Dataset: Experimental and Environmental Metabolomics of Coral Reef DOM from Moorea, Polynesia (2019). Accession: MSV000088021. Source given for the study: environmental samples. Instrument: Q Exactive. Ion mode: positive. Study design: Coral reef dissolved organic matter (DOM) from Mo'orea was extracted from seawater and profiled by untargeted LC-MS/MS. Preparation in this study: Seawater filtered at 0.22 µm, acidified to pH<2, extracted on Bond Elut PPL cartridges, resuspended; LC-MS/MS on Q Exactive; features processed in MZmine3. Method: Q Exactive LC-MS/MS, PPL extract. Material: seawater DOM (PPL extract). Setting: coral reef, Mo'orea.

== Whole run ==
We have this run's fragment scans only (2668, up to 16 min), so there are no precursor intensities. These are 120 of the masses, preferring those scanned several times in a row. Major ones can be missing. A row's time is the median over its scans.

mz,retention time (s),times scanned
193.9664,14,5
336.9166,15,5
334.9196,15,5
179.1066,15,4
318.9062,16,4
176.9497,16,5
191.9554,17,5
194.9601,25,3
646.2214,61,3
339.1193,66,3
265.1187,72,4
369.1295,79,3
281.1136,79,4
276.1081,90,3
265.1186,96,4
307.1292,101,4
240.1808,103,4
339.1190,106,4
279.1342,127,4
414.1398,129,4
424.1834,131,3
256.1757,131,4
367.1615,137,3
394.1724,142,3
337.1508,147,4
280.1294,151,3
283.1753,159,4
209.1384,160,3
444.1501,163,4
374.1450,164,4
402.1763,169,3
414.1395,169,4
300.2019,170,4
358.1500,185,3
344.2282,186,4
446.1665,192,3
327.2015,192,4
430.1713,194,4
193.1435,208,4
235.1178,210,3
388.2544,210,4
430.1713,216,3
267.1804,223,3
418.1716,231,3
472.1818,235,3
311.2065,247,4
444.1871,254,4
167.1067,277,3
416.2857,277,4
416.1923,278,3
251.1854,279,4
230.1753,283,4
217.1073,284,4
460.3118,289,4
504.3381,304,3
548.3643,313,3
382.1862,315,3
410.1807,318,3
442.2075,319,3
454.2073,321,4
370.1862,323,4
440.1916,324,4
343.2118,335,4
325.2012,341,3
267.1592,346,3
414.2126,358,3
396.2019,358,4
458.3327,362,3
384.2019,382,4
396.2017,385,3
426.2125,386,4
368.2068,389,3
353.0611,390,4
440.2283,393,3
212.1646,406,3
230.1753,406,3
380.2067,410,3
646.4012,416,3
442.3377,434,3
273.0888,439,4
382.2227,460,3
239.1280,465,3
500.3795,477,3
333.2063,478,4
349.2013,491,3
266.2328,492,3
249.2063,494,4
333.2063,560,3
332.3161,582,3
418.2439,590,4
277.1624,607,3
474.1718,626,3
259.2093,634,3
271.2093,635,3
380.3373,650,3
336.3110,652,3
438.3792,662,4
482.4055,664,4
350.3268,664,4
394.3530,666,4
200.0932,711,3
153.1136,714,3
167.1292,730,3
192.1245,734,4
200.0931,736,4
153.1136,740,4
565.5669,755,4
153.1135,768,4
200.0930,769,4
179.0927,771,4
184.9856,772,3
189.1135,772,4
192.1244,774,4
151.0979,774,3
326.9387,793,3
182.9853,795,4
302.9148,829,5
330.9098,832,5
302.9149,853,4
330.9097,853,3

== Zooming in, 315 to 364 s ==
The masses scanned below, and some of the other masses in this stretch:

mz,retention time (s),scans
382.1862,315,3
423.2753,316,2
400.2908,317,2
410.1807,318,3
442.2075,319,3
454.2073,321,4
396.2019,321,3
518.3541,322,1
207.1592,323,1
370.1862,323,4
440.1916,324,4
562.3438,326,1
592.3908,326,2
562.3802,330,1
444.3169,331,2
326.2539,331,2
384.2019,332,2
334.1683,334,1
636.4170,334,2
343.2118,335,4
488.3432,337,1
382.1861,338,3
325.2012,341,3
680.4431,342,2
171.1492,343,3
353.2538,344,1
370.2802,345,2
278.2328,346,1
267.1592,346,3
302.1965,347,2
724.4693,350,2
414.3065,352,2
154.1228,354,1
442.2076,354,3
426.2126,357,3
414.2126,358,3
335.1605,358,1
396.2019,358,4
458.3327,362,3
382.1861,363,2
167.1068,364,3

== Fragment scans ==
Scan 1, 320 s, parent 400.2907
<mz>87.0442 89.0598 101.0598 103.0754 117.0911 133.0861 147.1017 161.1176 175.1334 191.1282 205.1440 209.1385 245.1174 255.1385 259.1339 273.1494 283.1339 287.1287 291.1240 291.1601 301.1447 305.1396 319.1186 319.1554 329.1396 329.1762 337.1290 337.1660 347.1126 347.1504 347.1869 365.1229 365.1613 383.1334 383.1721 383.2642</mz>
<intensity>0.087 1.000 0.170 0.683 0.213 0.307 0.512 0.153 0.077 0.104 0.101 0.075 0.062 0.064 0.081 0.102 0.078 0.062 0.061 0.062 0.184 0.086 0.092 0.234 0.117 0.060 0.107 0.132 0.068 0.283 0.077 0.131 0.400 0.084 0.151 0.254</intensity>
C18H42NO8+; most likely C18H38O8 as [M+NH4]+. No structure assigned. (p = 0.86).
Peak assignments: m/z 383.2642 C18H39O8+ loss of NH3 | m/z 209.1385 C9H21O5+ | m/z 205.1440 C10H21O4+ | m/z 191.1282 C9H19O4+ | m/z 175.1334 C9H19O3+ | m/z 161.1176 C8H17O3+ | m/z 147.1017 C7H15O3+ | m/z 133.0861 C6H13O3+ | m/z 117.0911 C6H13O2+ | m/z 103.0754 C5H11O2+ | m/z 101.0598 C5H9O2+ | m/z 89.0598 C4H9O2+ | m/z 87.0442 C4H7O2+

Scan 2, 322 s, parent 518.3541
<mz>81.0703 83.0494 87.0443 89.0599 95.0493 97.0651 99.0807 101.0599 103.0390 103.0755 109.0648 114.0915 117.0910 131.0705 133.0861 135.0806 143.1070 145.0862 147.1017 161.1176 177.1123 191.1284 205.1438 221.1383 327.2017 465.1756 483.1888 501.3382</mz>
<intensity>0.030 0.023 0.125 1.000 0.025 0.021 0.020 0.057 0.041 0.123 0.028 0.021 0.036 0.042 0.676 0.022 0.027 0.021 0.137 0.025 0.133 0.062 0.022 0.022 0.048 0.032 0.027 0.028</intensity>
C23H52NO11+; most likely C23H48O11 as [M+NH4]+. No structure assigned. (p = 0.94). Class: Organooxygen compounds.
Peak assignments: m/z 327.2017 C14H31O8+ | m/z 191.1284 C9H19O4+ | m/z 177.1123 C8H17O4+ | m/z 147.1017 C7H15O3+ | m/z 133.0861 C6H13O3+ | m/z 131.0705 C6H11O3+ | m/z 103.0755 C5H11O2+ | m/z 103.0390 C4H7O3+ | m/z 101.0599 C5H9O2+ | m/z 89.0599 C4H9O2+ | m/z 87.0443 C4H7O2+

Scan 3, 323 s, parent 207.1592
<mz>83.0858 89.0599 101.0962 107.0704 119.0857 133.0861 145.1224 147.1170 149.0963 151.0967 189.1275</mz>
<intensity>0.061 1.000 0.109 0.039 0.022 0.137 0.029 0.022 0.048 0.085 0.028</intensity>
Best structure, with high confidence: Triethylene glycol monobutyl ether, CCCCOCCOCCOCCO (C10H22O4, [M+H]+). (p = 0.97). Class: Organooxygen compounds.
Peak assignments: m/z 151.0967 C6H15O4+ (piece *OCCOCCOCCO) | m/z 133.0861 C6H13O3+ (piece *CCOCCOCCO) | m/z 101.0962 C6H13O+ (piece *CCOCCCC) | m/z 89.0599 C4H9O2+ (piece *CCOCCO) | m/z 83.0858 C6H11+
Possible structures for C10H22O4 [M+H]+ (probability): Triethylene glycol monobutyl ether, CCCCOCCOCCOCCO, p=0.97 | not listed, p=0.03

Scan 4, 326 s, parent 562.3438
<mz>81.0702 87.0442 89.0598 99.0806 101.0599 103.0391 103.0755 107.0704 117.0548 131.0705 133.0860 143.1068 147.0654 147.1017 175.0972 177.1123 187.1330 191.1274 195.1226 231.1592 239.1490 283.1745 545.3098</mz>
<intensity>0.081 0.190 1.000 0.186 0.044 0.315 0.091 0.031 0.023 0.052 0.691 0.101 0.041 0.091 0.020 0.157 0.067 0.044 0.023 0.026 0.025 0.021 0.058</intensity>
C24H52NO13+; most likely C24H48O13 as [M+NH4]+. No structure assigned. (p = 0.99).
Peak assignments: m/z 191.1274 C9H19O4+ | m/z 187.1330 C10H19O3+ | m/z 177.1123 C8H17O4+ | m/z 147.1017 C7H15O3+ | m/z 147.0654 C6H11O4+ | m/z 143.1068 C8H15O2+ | m/z 133.0860 C6H13O3+ | m/z 131.0705 C6H11O3+ | m/z 103.0755 C5H11O2+ | m/z 103.0391 C4H7O3+ | m/z 101.0599 C5H9O2+ | m/z 99.0806 C6H11O+ | m/z 89.0598 C4H9O2+ | m/z 87.0442 C4H7O2+ | m/z 81.0702 C6H9+

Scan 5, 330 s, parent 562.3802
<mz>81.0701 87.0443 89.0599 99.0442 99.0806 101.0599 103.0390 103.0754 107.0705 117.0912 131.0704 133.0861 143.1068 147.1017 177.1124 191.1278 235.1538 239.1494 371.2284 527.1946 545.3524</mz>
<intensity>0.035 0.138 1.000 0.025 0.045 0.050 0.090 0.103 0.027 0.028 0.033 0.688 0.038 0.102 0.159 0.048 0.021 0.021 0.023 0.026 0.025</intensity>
C25H56NO12+; most likely C25H52O12 as [M+NH4]+. No structure assigned. (p = 0.96). Class: Organooxygen compounds.
Peak assignments: m/z 191.1278 C9H19O4+ | m/z 177.1124 C8H17O4+ | m/z 147.1017 C7H15O3+ | m/z 133.0861 C6H13O3+ | m/z 103.0754 C5H11O2+ | m/z 103.0390 C4H7O3+ | m/z 101.0599 C5H9O2+ | m/z 99.0806 C6H11O+ | m/z 89.0599 C4H9O2+ | m/z 87.0443 C4H7O2+
Possible structures for C25H52O12 [M+NH4]+ (probability): CC(C)OCCOCCOCCOCCOCCOCCOCCOCCOCCOCCOCCO, p=0.06 | CCOCCOCCOCCOCCOCCOCCOCCOCCOCCOCCOCCOC, p=0.05 | CC(COCCOCCOCCOCCOCCO)OCC(C)OCC(C)OCCOCCOCCO (in silico), p=0.04 | not listed, p=0.85

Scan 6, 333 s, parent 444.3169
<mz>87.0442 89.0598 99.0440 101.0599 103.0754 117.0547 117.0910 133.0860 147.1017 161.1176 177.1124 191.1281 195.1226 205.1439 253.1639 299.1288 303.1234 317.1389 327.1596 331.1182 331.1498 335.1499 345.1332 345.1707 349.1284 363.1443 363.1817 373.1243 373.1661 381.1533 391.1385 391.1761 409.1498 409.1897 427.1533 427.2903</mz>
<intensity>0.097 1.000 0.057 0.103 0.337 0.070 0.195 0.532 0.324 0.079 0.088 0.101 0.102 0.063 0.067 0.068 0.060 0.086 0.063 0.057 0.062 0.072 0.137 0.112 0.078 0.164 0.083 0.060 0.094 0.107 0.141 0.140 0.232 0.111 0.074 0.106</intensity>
C20H46NO9+; most likely C20H42O9 as [M+NH4]+. No structure assigned. (p = 0.97). Class: Organooxygen compounds.
Peak assignments: m/z 427.2903 C20H43O9+ loss of NH3 | m/z 253.1639 C11H25O6+ | m/z 205.1439 C10H21O4+ | m/z 195.1226 C8H19O5+ | m/z 191.1281 C9H19O4+ | m/z 177.1124 C8H17O4+ | m/z 161.1176 C8H17O3+ | m/z 147.1017 C7H15O3+ | m/z 133.0860 C6H13O3+ | m/z 117.0910 C6H13O2+ | m/z 117.0547 C5H9O3+ | m/z 103.0754 C5H11O2+ | m/z 101.0599 C5H9O2+ | m/z 99.0440 C5H7O2+ | m/z 89.0598 C4H9O2+ | m/z 87.0442 C4H7O2+

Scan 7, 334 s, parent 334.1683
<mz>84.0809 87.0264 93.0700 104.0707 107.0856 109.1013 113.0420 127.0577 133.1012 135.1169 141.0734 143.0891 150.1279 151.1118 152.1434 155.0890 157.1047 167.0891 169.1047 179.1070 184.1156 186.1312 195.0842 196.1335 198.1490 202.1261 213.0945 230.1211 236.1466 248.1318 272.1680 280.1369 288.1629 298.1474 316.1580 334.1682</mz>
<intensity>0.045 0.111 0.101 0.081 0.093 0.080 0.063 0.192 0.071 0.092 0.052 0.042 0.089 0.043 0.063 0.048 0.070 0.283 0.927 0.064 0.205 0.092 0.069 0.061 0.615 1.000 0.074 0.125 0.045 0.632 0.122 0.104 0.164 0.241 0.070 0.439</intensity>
C15H28NO5S+; most likely C15H27NO5S as [M+H]+. No structure assigned. (p = 0.84).
Peak assignments: m/z 334.1682 C15H28NO5S+ precursor | m/z 316.1580 C15H26NO4S+ loss of H2O | m/z 298.1474 C15H24NO3S+ loss of 2 H2O | m/z 288.1629 C14H26NO3S+ loss of CH2O2 | m/z 280.1369 C15H22NO2S+ loss of 3 H2O | m/z 272.1680 C14H26NO2S+ loss of CH2O3 | m/z 248.1318 C11H22NO3S+ loss of C4H6O2 | m/z 236.1466 C14H22NS+ | m/z 230.1211 C11H20NO2S+ | m/z 213.0945 C11H17O2S+ | m/z 202.1261 C10H20NOS+ | m/z 198.1490 C11H20NO2+ | m/z 196.1335 C11H18NO2+ | m/z 186.1312 C10H20NS+ | m/z 184.1156 C10H18NS+ | m/z 179.1070 C11H15O2+ | m/z 169.1047 C10H17S+ | m/z 167.0891 C10H15S+ | m/z 157.1047 C9H17S+ | m/z 155.0890 C9H15S+ | m/z 152.1434 C10H18N+ | m/z 151.1118 C10H15O+ | m/z 150.1279 C10H16N+ | m/z 143.0891 C8H15S+ | m/z 141.0734 C8H13S+ | m/z 135.1169 C10H15+ | m/z 133.1012 C10H13+ | m/z 127.0577 C7H11S+ | m/z 113.0420 C6H9S+ | m/z 109.1013 C8H13+ | m/z 107.0856 C8H11+ | m/z 104.0707 C4H10NO2+ | m/z 93.0700 C7H9+ | m/z 87.0264 C4H7S+ | m/z 84.0809 C5H10N+

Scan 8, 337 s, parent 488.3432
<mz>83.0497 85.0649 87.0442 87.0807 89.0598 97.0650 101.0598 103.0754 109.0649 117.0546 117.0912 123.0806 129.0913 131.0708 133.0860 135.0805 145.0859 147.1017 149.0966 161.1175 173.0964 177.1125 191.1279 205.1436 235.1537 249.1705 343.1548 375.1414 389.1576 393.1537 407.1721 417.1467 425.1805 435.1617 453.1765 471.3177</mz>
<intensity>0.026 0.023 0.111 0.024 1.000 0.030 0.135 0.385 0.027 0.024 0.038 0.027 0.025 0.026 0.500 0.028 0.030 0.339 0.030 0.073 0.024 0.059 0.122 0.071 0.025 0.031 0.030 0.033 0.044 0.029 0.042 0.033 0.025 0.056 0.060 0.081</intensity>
C22H50NO10+; most likely C22H46O10 as [M+NH4]+. No structure assigned. (p = 0.98). Class: Organooxygen compounds.
Peak assignments: m/z 471.3177 C22H47O10+ loss of NH3 | m/z 205.1436 C10H21O4+ | m/z 191.1279 C9H19O4+ | m/z 177.1125 C8H17O4+ | m/z 161.1175 C8H17O3+ | m/z 147.1017 C7H15O3+ | m/z 133.0860 C6H13O3+ | m/z 103.0754 C5H11O2+ | m/z 101.0598 C5H9O2+ | m/z 89.0598 C4H9O2+ | m/z 87.0442 C4H7O2+

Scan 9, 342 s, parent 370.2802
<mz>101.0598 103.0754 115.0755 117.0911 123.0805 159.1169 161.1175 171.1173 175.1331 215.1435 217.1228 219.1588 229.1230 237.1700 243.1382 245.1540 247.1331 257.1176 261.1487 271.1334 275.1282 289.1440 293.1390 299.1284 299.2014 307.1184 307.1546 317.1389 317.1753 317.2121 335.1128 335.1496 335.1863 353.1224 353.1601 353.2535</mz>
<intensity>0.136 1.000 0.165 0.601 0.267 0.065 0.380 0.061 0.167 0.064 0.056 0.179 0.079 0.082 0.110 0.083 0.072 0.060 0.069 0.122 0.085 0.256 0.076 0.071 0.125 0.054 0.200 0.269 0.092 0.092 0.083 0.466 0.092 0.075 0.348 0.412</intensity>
C17H40NO7+; most likely C17H36O7 as [M+NH4]+. No structure assigned. (p = 0.93).
Peak assignments: m/z 353.2535 C17H37O7+ loss of NH3 | m/z 237.1700 C11H25O5+ | m/z 175.1331 C9H19O3+ | m/z 171.1173 C13H15+ | m/z 161.1175 C8H17O3+ | m/z 159.1169 C12H15+ | m/z 123.0805 C8H11O+ | m/z 117.0911 C6H13O2+ | m/z 115.0755 C6H11O2+ | m/z 103.0754 C5H11O2+ | m/z 101.0598 C5H9O2+

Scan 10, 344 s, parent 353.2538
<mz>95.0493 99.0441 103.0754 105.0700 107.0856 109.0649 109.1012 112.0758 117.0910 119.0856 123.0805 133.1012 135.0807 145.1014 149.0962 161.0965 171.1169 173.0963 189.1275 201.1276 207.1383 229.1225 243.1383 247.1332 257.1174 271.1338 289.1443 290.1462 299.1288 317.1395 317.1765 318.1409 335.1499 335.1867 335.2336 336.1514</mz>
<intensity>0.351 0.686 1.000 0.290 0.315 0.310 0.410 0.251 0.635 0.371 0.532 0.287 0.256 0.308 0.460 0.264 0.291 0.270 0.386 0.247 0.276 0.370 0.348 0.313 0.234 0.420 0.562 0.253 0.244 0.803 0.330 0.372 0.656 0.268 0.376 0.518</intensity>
Appears at about the same time as scan 9, and the two masses fit one molecule, C17H36O7, as [M+NH4]+ there and [M+H]+ here. Without that clue: By mass alone: 149.0962 C10H13O+, 145.1014 C11H13+, 135.0807 C9H11O+, 133.1012 C10H13+, 123.0805 C8H11O+, 119.0856 C9H11+, 117.0910 C6H13O2+, 112.0758 C6H10NO+, 109.1012 C8H13+, 109.0649 C7H9O+, 107.0856 C8H11+, 105.0700 C8H9+, 103.0754 C5H11O2+, 99.0441 C5H7O2+, 95.0493 C6H7O+. Formula: undetermined. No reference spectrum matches.

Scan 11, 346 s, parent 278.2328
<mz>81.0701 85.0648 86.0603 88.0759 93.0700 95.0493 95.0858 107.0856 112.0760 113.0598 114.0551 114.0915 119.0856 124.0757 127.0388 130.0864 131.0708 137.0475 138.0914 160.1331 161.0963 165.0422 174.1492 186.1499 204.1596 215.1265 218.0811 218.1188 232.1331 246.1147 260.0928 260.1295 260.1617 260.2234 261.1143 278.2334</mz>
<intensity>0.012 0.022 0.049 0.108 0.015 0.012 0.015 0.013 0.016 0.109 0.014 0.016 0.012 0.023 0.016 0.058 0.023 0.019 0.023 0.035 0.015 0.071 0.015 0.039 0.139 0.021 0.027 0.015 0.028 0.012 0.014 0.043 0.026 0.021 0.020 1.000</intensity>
C14H32NO4+; most likely C14H31NO4 as [M+H]+. No structure assigned. (p = 0.88).
Peak assignments: m/z 278.2334 C14H32NO4+ precursor | m/z 204.1596 C10H22NO3+ loss of C4H10O | m/z 174.1492 C9H20NO2+ | m/z 160.1331 C8H18NO2+ | m/z 138.0914 C8H12NO+ | m/z 131.0708 C6H11O3+ | m/z 130.0864 C6H12NO2+ | m/z 124.0757 C7H10NO+ | m/z 119.0856 C9H11+ | m/z 114.0915 C6H12NO+ | m/z 114.0551 C5H8NO2+ | m/z 113.0598 C6H9O2+ | m/z 112.0760 C6H10NO+ | m/z 107.0856 C8H11+ | m/z 95.0858 C7H11+ | m/z 95.0493 C6H7O+ | m/z 93.0700 C7H9+ | m/z 88.0759 C4H10NO+ | m/z 86.0603 C4H8NO+ | m/z 85.0648 C5H9O+ | m/z 81.0701 C6H9+
Possible structures for C14H31NO4 [M+H]+ (probability): 1-butoxy-3-[(3-butoxy-2-hydroxypropyl)amino]propan-2-ol, CCCCOCC(O)CNCC(O)COCCCC, p=0.26 | not listed, p=0.74

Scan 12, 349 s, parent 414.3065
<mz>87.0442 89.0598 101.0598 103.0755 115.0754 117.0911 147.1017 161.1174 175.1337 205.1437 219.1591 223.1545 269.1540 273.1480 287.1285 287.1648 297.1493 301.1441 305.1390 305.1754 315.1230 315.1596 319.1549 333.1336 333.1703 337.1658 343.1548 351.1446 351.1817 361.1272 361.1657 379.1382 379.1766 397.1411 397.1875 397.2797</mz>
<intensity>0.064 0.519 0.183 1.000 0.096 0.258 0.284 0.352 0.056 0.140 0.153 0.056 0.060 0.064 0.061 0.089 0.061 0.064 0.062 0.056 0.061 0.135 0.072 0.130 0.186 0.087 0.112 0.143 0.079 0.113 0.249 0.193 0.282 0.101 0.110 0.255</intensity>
C19H44NO8+; most likely C19H40O8 as [M+NH4]+. No structure assigned. (p = 0.98). Class: Organooxygen compounds.
Peak assignments: m/z 397.2797 C19H41O8+ loss of NH3 | m/z 223.1545 C10H23O5+ | m/z 219.1591 C11H23O4+ | m/z 205.1437 C10H21O4+ | m/z 175.1337 C9H19O3+ | m/z 161.1174 C8H17O3+ | m/z 147.1017 C7H15O3+ | m/z 117.0911 C6H13O2+ | m/z 115.0754 C6H11O2+ | m/z 103.0755 C5H11O2+ | m/z 101.0598 C5H9O2+ | m/z 89.0598 C4H9O2+ | m/z 87.0442 C4H7O2+

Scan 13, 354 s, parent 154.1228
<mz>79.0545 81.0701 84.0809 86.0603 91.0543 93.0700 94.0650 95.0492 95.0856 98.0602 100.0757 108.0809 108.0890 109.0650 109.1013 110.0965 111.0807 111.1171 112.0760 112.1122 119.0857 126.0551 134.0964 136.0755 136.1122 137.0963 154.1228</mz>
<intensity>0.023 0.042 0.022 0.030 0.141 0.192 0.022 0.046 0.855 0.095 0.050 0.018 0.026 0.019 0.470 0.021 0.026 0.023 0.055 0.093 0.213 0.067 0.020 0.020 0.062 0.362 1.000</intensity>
Composition C9H16NO+; not identified further. (p = 1.00).
Peak assignments: m/z 154.1228 C9H16NO+ precursor | m/z 137.0963 C9H13O+ loss of NH3 | m/z 136.1122 C9H14N+ loss of H2O | m/z 119.0857 C9H11+ loss of H2O + NH3 | m/z 112.1122 C7H14N+ loss of C2H2O | m/z 112.0760 C6H10NO+ loss of C3H6 | m/z 109.1013 C8H13+ loss of CH3NO | m/z 100.0757 C5H10NO+ loss of C4H6 | m/z 98.0602 C5H8NO+ loss of C4H8 | m/z 95.0856 C7H11+ loss of C2H5NO | m/z 95.0492 C6H7O+ loss of C3H9N | m/z 93.0700 C7H9+ loss of C2H7NO | m/z 91.0543 C7H7+ | m/z 81.0701 C6H9+ loss of C3H7NO

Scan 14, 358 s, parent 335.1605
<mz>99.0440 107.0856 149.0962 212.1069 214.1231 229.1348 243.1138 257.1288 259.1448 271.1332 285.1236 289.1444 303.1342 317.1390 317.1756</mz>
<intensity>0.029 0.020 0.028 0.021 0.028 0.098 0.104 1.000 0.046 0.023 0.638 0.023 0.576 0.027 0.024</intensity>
C17H23N2O5+; most likely C17H22N2O5 as [M+H]+. No structure assigned. (p = 0.92).
Peak assignments: m/z 303.1342 C16H19N2O4+ loss of CH4O | m/z 285.1236 C16H17N2O3+ | m/z 259.1448 C15H19N2O2+ loss of C2H4O3 | m/z 257.1288 C15H17N2O2+ loss of C2H6O3 | m/z 243.1138 C14H15N2O2+ loss of C3H8O3

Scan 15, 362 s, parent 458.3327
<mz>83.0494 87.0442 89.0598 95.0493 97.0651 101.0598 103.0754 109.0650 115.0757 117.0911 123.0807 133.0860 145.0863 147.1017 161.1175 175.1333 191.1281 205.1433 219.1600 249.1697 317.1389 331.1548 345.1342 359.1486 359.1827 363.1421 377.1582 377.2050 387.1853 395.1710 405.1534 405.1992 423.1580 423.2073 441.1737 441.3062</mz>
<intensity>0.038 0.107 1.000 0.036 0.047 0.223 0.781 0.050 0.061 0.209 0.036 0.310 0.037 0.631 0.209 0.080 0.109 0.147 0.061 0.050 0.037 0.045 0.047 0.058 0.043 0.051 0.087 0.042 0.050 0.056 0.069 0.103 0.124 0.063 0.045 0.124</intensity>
C21H48NO9+; most likely C21H44O9 as [M+NH4]+. No structure assigned. (p = 0.89). Class: Organooxygen compounds.
Peak assignments: m/z 441.3062 C21H45O9+ loss of NH3 | m/z 249.1697 C12H25O5+ | m/z 219.1600 C11H23O4+ | m/z 205.1433 C10H21O4+ | m/z 191.1281 C9H19O4+ | m/z 175.1333 C9H19O3+ | m/z 161.1175 C8H17O3+ | m/z 147.1017 C7H15O3+ | m/z 133.0860 C6H13O3+ | m/z 117.0911 C6H13O2+ | m/z 115.0757 C6H11O2+ | m/z 109.0650 C7H9O+ | m/z 103.0754 C5H11O2+ | m/z 101.0598 C5H9O2+ | m/z 97.0651 C6H9O+ | m/z 89.0598 C4H9O2+ | m/z 87.0442 C4H7O2+

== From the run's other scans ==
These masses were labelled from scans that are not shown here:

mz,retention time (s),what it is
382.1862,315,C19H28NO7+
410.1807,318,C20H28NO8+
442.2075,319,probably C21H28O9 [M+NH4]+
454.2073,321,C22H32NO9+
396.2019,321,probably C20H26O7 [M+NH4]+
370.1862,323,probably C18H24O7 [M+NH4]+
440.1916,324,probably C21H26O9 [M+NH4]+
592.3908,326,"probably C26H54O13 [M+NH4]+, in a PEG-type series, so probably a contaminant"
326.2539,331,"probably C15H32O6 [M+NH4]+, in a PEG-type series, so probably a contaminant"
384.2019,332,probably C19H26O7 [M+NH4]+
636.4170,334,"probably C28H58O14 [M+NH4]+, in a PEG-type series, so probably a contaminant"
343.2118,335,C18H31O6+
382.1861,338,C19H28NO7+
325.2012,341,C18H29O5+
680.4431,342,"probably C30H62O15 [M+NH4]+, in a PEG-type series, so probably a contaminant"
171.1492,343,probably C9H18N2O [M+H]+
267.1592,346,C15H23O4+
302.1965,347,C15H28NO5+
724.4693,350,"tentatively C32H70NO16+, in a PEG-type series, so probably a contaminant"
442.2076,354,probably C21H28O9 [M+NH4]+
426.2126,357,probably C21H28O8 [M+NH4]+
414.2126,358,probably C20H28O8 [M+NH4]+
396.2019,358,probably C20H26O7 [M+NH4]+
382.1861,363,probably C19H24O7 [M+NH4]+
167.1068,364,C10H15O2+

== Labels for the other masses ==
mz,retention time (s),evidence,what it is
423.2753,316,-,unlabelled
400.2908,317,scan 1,probably C18H38O8 [M+NH4]+
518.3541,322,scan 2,"probably C23H48O11 [M+NH4]+, in a PEG-type series, so probably a contaminant"
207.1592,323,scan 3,"Triethylene glycol monobutyl ether, C10H22O4 [M+H]+, usually a lab contaminant"
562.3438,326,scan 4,probably C24H48O13 [M+NH4]+
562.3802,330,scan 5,"probably C25H52O12 [M+NH4]+, in a PEG-type series, so probably a contaminant"
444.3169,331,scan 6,probably C20H42O9 [M+NH4]+
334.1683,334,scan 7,probably C15H27NO5S [M+H]+
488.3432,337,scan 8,probably C22H46O10 [M+NH4]+
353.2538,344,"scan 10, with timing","probably [M+H]+ of the molecule that gives 370.2802 (C17H36O7), in a PEG-type series, so probably a contaminant"
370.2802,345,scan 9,"probably C17H36O7 [M+NH4]+, in a PEG-type series, so probably a contaminant"
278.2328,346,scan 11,probably C14H31NO4 [M+H]+
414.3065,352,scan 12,"probably C19H40O8 [M+NH4]+, in a PEG-type series, so probably a contaminant"
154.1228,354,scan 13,C9H16NO+
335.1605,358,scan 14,probably C17H22N2O5 [M+H]+
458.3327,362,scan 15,"probably C21H44O9 [M+NH4]+, in a PEG-type series, so probably a contaminant"

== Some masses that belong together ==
- At 345 s, 2 masses probably come from one molecule, C17H36O7, in a PEG-type series, so probably a contaminant: 370.2802 [M+NH4]+ and 353.2538 [M+H]+.